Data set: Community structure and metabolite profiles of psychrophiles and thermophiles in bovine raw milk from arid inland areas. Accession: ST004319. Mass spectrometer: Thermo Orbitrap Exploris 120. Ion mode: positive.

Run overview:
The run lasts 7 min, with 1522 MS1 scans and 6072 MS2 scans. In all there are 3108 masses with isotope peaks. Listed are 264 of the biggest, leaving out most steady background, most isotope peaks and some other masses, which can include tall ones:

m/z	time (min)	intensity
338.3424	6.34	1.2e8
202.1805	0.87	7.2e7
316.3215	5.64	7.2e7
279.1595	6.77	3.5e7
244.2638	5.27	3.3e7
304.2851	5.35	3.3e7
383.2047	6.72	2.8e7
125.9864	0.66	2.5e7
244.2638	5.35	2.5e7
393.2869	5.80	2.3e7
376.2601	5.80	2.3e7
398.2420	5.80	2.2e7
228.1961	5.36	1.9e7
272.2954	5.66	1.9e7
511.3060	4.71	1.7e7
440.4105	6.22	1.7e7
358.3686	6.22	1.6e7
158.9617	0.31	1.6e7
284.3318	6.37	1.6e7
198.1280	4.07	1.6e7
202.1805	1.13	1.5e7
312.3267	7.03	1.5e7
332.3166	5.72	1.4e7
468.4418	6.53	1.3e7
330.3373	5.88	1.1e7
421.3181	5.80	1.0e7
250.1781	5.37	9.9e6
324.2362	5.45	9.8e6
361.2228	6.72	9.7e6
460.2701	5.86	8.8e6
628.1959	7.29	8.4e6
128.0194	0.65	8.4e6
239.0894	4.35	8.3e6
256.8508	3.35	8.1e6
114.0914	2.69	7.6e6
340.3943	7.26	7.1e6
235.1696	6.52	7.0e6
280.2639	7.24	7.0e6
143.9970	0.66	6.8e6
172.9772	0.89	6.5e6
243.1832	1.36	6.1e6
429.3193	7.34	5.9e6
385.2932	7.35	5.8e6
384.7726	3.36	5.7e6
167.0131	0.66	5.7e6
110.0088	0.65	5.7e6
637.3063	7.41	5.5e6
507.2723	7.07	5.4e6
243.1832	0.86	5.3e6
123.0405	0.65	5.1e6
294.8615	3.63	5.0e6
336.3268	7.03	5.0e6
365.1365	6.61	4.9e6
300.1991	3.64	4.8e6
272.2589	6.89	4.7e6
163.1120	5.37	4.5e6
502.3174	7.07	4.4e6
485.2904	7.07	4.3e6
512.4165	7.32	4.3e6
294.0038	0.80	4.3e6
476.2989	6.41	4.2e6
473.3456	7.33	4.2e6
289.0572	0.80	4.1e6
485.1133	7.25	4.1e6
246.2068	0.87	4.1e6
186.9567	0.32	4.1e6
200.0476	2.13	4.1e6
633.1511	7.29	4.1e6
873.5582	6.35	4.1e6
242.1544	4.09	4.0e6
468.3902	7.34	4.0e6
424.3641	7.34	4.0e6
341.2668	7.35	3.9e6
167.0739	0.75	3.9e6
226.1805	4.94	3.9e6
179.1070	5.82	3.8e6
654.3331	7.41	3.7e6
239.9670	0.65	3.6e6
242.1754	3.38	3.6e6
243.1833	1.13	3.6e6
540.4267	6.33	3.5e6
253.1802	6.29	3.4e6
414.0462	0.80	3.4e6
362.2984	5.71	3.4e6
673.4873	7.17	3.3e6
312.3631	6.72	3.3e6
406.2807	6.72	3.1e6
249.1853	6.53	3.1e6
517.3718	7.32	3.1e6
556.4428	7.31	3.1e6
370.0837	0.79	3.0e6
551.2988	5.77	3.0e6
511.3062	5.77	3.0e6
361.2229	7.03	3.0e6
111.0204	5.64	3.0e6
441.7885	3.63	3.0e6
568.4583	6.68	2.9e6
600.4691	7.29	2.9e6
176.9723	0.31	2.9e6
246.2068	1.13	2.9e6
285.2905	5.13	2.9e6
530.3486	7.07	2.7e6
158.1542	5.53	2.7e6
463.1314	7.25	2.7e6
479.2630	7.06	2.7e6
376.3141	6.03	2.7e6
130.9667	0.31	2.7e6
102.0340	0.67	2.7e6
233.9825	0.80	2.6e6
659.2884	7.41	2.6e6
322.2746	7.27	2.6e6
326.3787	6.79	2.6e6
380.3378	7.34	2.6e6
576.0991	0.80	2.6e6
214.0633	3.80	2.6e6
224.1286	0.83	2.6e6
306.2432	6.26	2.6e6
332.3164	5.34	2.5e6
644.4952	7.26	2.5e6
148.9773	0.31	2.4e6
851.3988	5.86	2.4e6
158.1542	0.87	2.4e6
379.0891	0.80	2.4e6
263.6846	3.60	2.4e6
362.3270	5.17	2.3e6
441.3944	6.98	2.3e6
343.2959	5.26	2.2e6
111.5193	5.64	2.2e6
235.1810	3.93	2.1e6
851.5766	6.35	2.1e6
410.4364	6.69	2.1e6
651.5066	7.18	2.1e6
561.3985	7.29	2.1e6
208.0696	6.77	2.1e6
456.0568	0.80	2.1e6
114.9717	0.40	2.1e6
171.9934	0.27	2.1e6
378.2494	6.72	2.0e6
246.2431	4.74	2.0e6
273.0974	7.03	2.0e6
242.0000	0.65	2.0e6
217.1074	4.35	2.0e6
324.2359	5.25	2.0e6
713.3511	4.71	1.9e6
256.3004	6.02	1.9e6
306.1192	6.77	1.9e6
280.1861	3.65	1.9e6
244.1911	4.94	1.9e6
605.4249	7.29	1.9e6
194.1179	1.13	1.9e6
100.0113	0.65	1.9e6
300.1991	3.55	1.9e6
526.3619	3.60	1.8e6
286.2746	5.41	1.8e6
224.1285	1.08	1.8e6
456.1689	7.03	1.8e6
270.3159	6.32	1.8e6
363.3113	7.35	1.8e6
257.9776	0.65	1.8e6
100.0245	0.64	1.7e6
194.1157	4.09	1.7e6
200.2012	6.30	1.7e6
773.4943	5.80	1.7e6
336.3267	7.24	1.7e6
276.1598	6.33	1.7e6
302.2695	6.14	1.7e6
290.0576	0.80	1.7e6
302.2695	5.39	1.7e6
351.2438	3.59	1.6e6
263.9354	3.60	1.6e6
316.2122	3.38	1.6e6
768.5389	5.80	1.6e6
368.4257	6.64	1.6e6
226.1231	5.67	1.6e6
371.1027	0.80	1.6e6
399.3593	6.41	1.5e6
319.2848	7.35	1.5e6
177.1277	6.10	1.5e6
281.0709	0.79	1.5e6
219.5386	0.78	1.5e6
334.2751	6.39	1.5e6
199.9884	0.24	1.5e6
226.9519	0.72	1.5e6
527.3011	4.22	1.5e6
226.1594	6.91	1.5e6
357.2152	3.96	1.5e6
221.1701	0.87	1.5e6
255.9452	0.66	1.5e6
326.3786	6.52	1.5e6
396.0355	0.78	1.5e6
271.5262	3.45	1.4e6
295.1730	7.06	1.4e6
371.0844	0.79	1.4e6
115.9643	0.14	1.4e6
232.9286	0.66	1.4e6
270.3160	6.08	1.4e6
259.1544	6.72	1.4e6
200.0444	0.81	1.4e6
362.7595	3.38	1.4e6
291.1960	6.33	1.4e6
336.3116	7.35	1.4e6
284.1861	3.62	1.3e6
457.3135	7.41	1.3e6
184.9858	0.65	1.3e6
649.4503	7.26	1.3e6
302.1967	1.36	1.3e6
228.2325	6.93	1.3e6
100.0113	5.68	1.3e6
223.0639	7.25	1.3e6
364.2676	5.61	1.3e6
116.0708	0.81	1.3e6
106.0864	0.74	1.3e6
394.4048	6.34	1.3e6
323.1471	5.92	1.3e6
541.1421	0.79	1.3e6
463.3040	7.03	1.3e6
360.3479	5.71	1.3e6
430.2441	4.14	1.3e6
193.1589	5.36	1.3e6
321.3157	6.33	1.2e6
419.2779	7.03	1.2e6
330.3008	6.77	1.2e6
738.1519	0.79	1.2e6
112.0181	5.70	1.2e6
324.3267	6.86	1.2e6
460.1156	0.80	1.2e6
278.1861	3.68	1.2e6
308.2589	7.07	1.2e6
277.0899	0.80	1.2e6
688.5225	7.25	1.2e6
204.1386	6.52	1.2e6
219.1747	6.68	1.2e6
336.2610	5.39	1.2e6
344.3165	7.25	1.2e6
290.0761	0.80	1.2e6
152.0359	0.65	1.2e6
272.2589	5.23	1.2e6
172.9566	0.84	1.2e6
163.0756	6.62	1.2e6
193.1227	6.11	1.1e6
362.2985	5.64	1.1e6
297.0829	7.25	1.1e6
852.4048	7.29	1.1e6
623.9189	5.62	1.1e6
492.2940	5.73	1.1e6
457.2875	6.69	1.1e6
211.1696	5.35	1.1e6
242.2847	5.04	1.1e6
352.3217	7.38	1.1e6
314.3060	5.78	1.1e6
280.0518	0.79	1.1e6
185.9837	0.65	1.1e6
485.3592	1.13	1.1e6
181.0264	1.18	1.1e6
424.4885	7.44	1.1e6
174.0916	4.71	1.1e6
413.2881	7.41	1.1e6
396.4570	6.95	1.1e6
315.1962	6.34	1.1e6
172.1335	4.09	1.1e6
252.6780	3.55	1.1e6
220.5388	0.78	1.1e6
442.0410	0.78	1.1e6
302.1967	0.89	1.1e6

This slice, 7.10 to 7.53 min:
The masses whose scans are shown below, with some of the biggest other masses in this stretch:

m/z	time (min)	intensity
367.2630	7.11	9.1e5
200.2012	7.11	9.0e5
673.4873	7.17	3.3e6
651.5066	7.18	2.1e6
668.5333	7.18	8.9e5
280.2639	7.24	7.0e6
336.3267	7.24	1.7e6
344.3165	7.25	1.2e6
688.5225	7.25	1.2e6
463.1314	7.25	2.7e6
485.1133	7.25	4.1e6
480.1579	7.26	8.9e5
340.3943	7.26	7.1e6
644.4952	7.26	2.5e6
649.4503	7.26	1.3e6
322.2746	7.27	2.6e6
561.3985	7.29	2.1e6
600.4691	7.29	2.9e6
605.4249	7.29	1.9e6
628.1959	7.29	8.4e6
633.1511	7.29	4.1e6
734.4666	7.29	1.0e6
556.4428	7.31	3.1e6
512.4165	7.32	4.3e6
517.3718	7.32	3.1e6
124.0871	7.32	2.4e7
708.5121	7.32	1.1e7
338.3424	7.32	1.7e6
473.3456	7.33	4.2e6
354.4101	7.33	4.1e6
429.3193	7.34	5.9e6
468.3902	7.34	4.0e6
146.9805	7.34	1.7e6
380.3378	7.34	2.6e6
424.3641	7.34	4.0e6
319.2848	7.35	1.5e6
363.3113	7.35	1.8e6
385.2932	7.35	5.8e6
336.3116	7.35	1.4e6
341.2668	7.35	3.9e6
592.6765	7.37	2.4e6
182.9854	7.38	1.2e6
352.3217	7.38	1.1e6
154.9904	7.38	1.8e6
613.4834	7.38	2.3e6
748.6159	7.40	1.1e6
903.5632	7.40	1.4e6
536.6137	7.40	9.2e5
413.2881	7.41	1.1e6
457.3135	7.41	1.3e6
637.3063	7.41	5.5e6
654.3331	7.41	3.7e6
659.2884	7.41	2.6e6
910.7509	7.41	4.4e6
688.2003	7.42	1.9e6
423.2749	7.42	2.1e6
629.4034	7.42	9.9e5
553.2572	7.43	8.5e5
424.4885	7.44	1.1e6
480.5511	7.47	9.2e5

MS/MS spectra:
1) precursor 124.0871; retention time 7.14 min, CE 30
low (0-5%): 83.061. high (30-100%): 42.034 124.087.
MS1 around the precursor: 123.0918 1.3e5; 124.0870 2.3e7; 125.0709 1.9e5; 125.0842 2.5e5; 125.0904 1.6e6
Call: Ion C6H10N3+, likely [M+H]+ of C6H9N3; structure open.
Fragment ions: 124.087 C6H10N3+ (precursor); 83.061 C4H7N2+; 42.034 C2H4N+
Chance of each structure for C6H9N3 [M+H]+: 2,4,6-trimethyl-1,3,5-triazine, Cc1nc(C)nc(C)n1 0.43; 3,3'-Iminobispropanenitrile, N#CCCNCCC#N 0.10; 2,5-dimethylpyrimidin-4-amine, Cc1ncc(C)c(N)n1 0.03; not listed 0.44

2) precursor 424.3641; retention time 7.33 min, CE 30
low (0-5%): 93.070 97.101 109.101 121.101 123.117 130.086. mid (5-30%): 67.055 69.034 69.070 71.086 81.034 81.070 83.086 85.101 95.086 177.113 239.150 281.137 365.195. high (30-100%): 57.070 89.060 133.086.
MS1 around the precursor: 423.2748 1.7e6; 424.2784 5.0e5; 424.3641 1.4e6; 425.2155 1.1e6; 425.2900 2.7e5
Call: Tentatively Laureth-5, CCCCCCCCCCCCOCCOCCOCCOCCOCCO or a related isomer (C22H46O6, [M+NH4]+). Class: Organooxygen compounds.
Fragment ions: 239.150 C10H23O6+; 123.117 C9H15+; 121.101 C9H13+; 109.101 C8H13+; 95.086 C7H11+; 93.070 C7H9+; 85.101 C6H13+; 83.086 C6H11+; 81.070 C6H9+; 81.034 C5H5O+; 71.086 C5H11+; 69.070 C5H9+; 69.034 C4H5O+; 67.055 C5H7+; 57.070 C4H9+

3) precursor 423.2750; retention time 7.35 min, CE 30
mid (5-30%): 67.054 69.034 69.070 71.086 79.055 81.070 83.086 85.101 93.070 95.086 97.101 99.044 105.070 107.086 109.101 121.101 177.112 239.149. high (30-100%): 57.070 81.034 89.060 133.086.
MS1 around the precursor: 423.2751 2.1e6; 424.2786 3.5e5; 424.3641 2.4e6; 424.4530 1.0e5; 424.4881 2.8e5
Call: The ion is C24H39O6+.
Fragment ions: 239.149 C10H23O6+; 121.101 C9H13+; 109.101 C8H13+; 107.086 C8H11+; 105.070 C8H9+; 99.044 C5H7O2+; 97.101 C7H13+; 95.086 C7H11+; 93.070 C7H9+; 85.101 C6H13+; 83.086 C6H11+; 81.070 C6H9+; 81.034 C5H5O+; 79.055 C6H7+; 71.086 C5H11+; 69.070 C5H9+; 69.034 C4H5O+; 67.054 C5H7+; 57.070 C4H9+

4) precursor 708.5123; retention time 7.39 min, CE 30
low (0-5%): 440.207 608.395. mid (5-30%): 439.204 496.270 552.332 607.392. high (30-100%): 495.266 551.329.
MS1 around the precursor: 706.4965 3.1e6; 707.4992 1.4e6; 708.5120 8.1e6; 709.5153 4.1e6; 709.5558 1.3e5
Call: Formula candidates: C44H71NO4P+, score 0.22. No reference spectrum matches.

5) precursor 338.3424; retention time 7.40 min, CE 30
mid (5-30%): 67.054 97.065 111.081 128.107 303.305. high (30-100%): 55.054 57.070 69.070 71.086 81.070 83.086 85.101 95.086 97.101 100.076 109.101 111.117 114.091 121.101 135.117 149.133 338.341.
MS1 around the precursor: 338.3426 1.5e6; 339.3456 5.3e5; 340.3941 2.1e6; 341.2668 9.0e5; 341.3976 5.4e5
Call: Ion C22H44NO+, likely [M+H]+ of C22H43NO; structure open. Class: Fatty Acyls.
Fragment ions: 338.341 C22H44NO+ (precursor); 303.305 C22H39+; 149.133 C11H17+; 135.117 C10H15+; 128.107 C7H14NO+; 121.101 C9H13+; 114.091 C6H12NO+; 111.117 C8H15+; 111.081 C7H11O+; 109.101 C8H13+; 100.076 C5H10NO+; 97.101 C7H13+; 97.065 C6H9O+; 95.086 C7H11+; 85.101 C6H13+; 83.086 C6H11+; 81.070 C6H9+; 71.086 C5H11+; 69.070 C5H9+; 67.054 C5H7+; 57.070 C4H9+; 55.054 C4H7+

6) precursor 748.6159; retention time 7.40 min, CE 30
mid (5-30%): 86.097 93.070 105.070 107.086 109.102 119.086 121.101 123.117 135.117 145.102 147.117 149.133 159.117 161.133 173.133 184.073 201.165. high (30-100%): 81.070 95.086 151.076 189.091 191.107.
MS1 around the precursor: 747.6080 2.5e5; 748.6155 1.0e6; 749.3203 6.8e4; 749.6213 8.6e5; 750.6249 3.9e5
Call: Small ions: 173.133 C13H17+, 161.133 C12H17+, 159.117 C12H15+, 151.076 C9H11O2+, 147.117 C11H15+, 145.102 C11H13+, 135.117 C10H15+, 123.117 C9H15+, 121.101 C9H13+, 119.086 C9H11+, 109.102 C8H13+, 107.086 C8H11+, 105.070 C8H9+, 95.086 C7H11+, 93.070 C7H9+, 86.097 C5H12N+, 81.070 C6H9+. Formula candidates: C41H87N3O4PS+, score 0.17. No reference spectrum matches.

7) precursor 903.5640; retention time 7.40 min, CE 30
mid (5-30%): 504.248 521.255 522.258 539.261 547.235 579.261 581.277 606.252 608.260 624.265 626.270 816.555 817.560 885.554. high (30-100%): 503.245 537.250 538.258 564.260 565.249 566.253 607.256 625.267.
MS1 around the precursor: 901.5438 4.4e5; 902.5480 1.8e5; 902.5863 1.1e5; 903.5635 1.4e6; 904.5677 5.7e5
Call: Tentative composition C55H75N4O7+. Class: Tetrapyrroles and derivatives.
Fragment ions: 885.554 C55H73N4O6+; 625.267 C35H37N4O7+; 607.256 C35H35N4O6+; 581.277 C34H37N4O5+; 579.261 C34H35N4O5+; 564.260 C30H36N4O7+•; 547.235 C33H31N4O4+; 538.258 C32H34N4O4+•; 537.250 C32H33N4O4+; 503.245 C32H31N4O2+

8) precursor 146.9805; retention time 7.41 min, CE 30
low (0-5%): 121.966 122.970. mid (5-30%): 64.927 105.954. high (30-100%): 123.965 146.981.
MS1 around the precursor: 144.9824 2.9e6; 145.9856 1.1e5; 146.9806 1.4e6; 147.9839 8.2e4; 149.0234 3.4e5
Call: Reads as magnesium adduct ion (MgC2H4N2O2Cl+).

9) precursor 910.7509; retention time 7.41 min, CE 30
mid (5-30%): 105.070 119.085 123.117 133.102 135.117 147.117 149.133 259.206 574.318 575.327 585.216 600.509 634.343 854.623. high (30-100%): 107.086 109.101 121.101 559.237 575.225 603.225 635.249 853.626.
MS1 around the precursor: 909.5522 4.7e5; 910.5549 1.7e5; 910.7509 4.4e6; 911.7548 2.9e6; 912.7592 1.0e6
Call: The ion is C57H100NO7+. Much of the strong signal is not assigned to this ion.

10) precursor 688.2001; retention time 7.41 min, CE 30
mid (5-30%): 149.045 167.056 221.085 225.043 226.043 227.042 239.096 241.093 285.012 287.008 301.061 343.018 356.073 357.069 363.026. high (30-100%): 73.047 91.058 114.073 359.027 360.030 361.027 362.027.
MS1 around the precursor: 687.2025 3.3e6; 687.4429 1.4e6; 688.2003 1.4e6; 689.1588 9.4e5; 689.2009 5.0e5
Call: Small ions: 149.045 C5H9O5+. Formula: undetermined. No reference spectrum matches. The spectrum may be mixed.

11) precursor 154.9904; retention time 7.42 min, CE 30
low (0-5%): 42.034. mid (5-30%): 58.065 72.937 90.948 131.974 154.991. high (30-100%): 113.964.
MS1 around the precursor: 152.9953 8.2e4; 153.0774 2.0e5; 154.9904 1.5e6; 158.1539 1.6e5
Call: Reads as inorganic or metal-containing ion.

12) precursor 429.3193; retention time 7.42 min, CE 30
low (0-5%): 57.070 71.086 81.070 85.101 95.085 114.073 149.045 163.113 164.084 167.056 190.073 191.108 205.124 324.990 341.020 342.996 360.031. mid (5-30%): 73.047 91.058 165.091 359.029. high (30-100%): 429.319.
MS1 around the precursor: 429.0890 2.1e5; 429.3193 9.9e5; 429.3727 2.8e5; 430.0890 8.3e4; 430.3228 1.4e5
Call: Comes out with scan 2, and together they fit one molecule, C22H46O6, as [M+NH4]+ there and [M+Na]+ here. Going by this scan only: Reads as siloxane background ion.

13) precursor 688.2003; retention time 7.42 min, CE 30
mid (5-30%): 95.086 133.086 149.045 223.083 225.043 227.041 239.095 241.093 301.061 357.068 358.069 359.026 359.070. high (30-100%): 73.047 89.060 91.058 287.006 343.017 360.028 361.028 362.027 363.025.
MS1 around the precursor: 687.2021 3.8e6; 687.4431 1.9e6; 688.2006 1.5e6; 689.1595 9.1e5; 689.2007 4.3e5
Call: Small ions: 133.086 C6H13O3+, 95.086 C7H11+, 89.060 C4H9O2+. Formula: undetermined. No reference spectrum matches. The spectrum may be mixed.

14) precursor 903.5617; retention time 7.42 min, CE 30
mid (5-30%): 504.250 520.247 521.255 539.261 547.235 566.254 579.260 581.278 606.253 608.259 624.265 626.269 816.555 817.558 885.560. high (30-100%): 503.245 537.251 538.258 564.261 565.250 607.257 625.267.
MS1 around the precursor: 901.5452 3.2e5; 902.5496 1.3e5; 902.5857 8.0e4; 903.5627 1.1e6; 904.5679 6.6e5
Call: Tentative composition C55H75N4O7+. Class: Tetrapyrroles and derivatives.
Fragment ions: 625.267 C35H37N4O7+; 607.257 C35H35N4O6+; 579.260 C34H35N4O5+; 547.235 C33H31N4O4+; 538.258 C32H34N4O4+•; 537.251 C32H33N4O4+

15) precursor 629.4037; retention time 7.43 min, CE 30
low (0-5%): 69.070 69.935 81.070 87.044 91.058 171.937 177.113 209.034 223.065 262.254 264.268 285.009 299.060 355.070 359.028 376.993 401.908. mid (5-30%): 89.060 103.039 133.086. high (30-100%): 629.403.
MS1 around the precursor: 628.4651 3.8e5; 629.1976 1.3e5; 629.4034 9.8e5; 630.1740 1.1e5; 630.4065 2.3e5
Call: Small ions: 133.086 C6H13O3+, 103.039 C4H7O3+, 89.060 C4H9O2+, 87.044 C4H7O2+, 81.070 C6H9+, 69.070 C5H9+. Formula: undetermined. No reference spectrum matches.

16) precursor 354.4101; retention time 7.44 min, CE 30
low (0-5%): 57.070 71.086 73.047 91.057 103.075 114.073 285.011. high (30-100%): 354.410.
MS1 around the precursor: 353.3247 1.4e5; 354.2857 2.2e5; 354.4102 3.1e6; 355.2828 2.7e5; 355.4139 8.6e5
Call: Reads as siloxane background ion.

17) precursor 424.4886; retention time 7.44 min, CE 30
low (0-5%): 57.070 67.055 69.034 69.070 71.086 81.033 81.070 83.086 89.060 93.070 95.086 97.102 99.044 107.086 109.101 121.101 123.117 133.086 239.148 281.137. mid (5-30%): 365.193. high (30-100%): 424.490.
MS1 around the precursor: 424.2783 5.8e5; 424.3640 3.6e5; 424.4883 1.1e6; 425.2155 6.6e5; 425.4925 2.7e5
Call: Small ions: 133.086 C6H13O3+, 123.117 C9H15+, 121.101 C9H13+, 109.101 C8H13+, 107.086 C8H11+, 97.102 C7H13+, 95.086 C7H11+, 93.070 C7H9+, 89.060 C4H9O2+, 83.086 C6H11+, 81.070 C6H9+, 81.033 C5H5O+, 71.086 C5H11+, 69.070 C5H9+, 69.034 C4H5O+, 67.055 C5H7+, 57.070 C4H9+. Formula: undetermined. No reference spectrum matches. The spectrum may be mixed.

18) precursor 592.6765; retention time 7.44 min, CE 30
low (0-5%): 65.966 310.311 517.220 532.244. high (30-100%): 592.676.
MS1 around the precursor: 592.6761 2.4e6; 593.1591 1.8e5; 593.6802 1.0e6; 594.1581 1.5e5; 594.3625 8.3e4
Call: Reads as siloxane background ion. A better scan would help confirm this.

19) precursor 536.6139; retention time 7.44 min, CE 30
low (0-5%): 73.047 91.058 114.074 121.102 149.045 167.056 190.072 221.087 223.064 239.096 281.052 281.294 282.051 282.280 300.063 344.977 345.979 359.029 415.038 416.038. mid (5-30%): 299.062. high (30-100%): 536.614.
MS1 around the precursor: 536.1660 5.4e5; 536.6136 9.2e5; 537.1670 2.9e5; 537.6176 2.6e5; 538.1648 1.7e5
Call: Small ions: 149.045 C5H9O5+. Formula: undetermined. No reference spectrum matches. The spectrum may be mixed.

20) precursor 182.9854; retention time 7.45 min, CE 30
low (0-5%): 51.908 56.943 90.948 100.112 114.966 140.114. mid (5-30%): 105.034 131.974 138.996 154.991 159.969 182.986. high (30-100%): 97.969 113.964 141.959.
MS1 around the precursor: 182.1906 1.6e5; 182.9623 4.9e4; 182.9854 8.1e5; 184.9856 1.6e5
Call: Reads as inorganic or metal-containing ion.

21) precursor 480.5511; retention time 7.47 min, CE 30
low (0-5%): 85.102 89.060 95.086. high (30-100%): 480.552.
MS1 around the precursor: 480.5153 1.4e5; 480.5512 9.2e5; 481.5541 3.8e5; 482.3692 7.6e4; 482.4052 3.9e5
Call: The ion is C33H70N+.

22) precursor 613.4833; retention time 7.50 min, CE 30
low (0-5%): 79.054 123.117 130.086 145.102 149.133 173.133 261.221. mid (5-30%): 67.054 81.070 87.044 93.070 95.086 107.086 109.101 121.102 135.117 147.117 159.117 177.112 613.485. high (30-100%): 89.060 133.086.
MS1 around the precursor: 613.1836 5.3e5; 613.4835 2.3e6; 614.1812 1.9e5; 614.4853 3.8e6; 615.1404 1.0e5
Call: Small ions: 159.117 C12H15+, 147.117 C11H15+, 135.117 C10H15+, 133.086 C6H13O3+, 121.102 C9H13+, 109.101 C8H13+, 107.086 C8H11+, 95.086 C7H11+, 93.070 C7H9+, 89.060 C4H9O2+, 87.044 C4H7O2+, 81.070 C6H9+, 67.054 C5H7+. Formula: undetermined. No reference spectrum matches.

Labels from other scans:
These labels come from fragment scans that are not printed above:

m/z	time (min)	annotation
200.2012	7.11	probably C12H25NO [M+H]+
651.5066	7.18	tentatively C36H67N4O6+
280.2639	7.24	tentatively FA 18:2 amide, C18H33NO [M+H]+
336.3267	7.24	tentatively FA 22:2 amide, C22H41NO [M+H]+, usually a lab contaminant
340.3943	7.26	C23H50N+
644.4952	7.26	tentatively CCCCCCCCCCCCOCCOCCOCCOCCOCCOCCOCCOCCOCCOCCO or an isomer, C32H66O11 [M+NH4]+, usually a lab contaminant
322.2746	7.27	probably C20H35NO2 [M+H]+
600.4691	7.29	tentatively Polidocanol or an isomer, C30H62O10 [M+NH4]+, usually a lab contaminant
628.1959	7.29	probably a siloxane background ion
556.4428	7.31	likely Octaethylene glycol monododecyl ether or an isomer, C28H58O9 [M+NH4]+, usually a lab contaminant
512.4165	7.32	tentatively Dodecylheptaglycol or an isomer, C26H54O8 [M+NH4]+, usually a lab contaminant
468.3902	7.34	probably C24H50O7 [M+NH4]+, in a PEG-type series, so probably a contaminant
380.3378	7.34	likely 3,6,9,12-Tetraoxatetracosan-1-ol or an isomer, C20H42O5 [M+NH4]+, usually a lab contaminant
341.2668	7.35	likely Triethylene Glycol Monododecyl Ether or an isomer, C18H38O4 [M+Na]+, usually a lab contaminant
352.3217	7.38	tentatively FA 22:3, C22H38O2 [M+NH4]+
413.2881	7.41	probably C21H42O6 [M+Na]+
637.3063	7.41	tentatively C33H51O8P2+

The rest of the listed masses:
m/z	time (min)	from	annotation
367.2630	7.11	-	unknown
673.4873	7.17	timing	probably [M+Na]+ of the molecule that gives 651.5066 (tentatively C36H66N4O6)
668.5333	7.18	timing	probably [M+NH4]+ of the molecule that gives 651.5066 (tentatively C36H66N4O6)
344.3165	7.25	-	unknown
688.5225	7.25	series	probably a PEG-type polymer or detergent, one of a series with steps of C2H4O
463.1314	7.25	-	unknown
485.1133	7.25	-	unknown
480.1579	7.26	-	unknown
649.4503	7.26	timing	probably [M+Na]+ of the molecule that gives 644.4952 (tentatively CCCCCCCCCCCCOCCOCCOCCOCCOCCOCCOCCOCCOCCOCCO or an isomer), usually a lab contaminant
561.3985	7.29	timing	probably [M+Na]+ of the molecule that gives 556.4428 (likely Octaethylene glycol monododecyl ether or an isomer), usually a lab contaminant
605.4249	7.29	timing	probably [M+Na]+ of the molecule that gives 600.4691 (tentatively Polidocanol or an isomer), usually a lab contaminant
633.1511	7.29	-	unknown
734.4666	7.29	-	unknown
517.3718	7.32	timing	probably [M+Na]+ of the molecule that gives 512.4165 (tentatively Dodecylheptaglycol or an isomer), usually a lab contaminant
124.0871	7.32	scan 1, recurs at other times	probably C6H9N3 [M+H]+ (perhaps background, or a peak's tail)
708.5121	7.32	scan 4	unknown
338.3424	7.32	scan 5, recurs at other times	probably C22H43NO [M+H]+ (perhaps background, or a peak's tail)
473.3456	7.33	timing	probably [M+Na]+ of the molecule that gives 468.3902 (C24H50O7), in a PEG-type series, so probably a contaminant
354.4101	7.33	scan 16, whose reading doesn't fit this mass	unknown
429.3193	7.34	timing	probably [M+Na]+ of the molecule that gives 424.3641 (tentatively Laureth-5 or an isomer), usually a lab contaminant
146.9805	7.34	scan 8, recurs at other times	probably a magnesium adduct ion (perhaps background, or a peak's tail)
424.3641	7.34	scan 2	tentatively Laureth-5 or an isomer, C22H46O6 [M+NH4]+, usually a lab contaminant
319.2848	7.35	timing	probably [M+H]+ of the molecule that gives 341.2668 (likely Triethylene Glycol Monododecyl Ether or an isomer), usually a lab contaminant
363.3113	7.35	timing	probably [M+H]+ of the molecule that gives 380.3378 (likely 3,6,9,12-Tetraoxatetracosan-1-ol or an isomer), usually a lab contaminant
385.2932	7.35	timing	probably [M+Na]+ of the molecule that gives 380.3378 (likely 3,6,9,12-Tetraoxatetracosan-1-ol or an isomer), usually a lab contaminant
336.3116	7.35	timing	probably [M+NH4]+ of the molecule that gives 341.2668 (likely Triethylene Glycol Monododecyl Ether or an isomer), usually a lab contaminant
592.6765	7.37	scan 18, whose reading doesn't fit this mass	unknown
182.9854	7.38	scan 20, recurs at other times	probably an inorganic or metal-containing ion (perhaps background, or a peak's tail)
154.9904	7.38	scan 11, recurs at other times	probably an inorganic or metal-containing ion (perhaps background, or a peak's tail)
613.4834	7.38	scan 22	unknown
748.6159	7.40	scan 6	unknown
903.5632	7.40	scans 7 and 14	tentatively C55H75N4O7+
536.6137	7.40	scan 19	unknown
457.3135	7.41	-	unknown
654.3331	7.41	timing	probably [M+NH4]+ of the molecule that gives 637.3063 (tentatively C33H50O8P2)
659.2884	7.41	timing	probably [M+Na]+ of the molecule that gives 637.3063 (tentatively C33H50O8P2)
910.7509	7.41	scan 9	probably C57H100NO7+ (the spectrum may be mixed)
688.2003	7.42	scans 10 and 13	unknown
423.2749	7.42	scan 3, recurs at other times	C24H39O6+ (perhaps background, or a peak's tail)
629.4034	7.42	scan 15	unknown
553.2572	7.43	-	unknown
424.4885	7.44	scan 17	unknown
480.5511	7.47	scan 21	probably C33H70N+

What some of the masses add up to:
- At 7.18 min, 3 masses probably come from one molecule, C36H66N4O6: 651.5066 [M+H]+, 673.4873 [M+Na]+ and 668.5333 [M+NH4]+.
- At 7.26 min, 2 masses probably come from one molecule, tentatively CCCCCCCCCCCCOCCOCCOCCOCCOCCOCCOCCOCCOCCOCCO or an isomer (C32H66O11), usually a lab contaminant: 644.4952 [M+NH4]+ and 649.4503 [M+Na]+.
- At 7.29 min, 2 masses probably come from one molecule, tentatively Polidocanol or an isomer (C30H62O10), usually a lab contaminant: 600.4691 [M+NH4]+ and 605.4249 [M+Na]+.
- At 7.31 min, 2 masses probably come from one molecule, likely Octaethylene glycol monododecyl ether or an isomer (C28H58O9), usually a lab contaminant: 556.4428 [M+NH4]+ and 561.3985 [M+Na]+.
- At 7.32 min, 2 masses probably come from one molecule, tentatively Dodecylheptaglycol or an isomer (C26H54O8), usually a lab contaminant: 512.4165 [M+NH4]+ and 517.3718 [M+Na]+.
- At 7.34 min, 2 masses probably come from one molecule, C24H50O7, in a PEG-type series, so probably a contaminant: 468.3902 [M+NH4]+ and 473.3456 [M+Na]+.
- At 7.34 min, 3 masses probably come from one molecule, likely 3,6,9,12-Tetraoxatetracosan-1-ol or an isomer (C20H42O5), usually a lab contaminant: 380.3378 [M+NH4]+, 363.3113 [M+H]+ and 385.2932 [M+Na]+.
- At 7.34 min, 2 masses probably come from one molecule, tentatively Laureth-5 or an isomer (C22H46O6), usually a lab contaminant: 424.3641 [M+NH4]+ and 429.3193 [M+Na]+.
- At 7.35 min, 3 masses probably come from one molecule, likely Triethylene Glycol Monododecyl Ether or an isomer (C18H38O4), usually a lab contaminant: 341.2668 [M+Na]+, 319.2848 [M+H]+ and 336.3116 [M+NH4]+.
- At 7.41 min, 3 masses probably come from one molecule, C33H50O8P2: 637.3063 [M+H]+, 659.2884 [M+Na]+ and 654.3331 [M+NH4]+.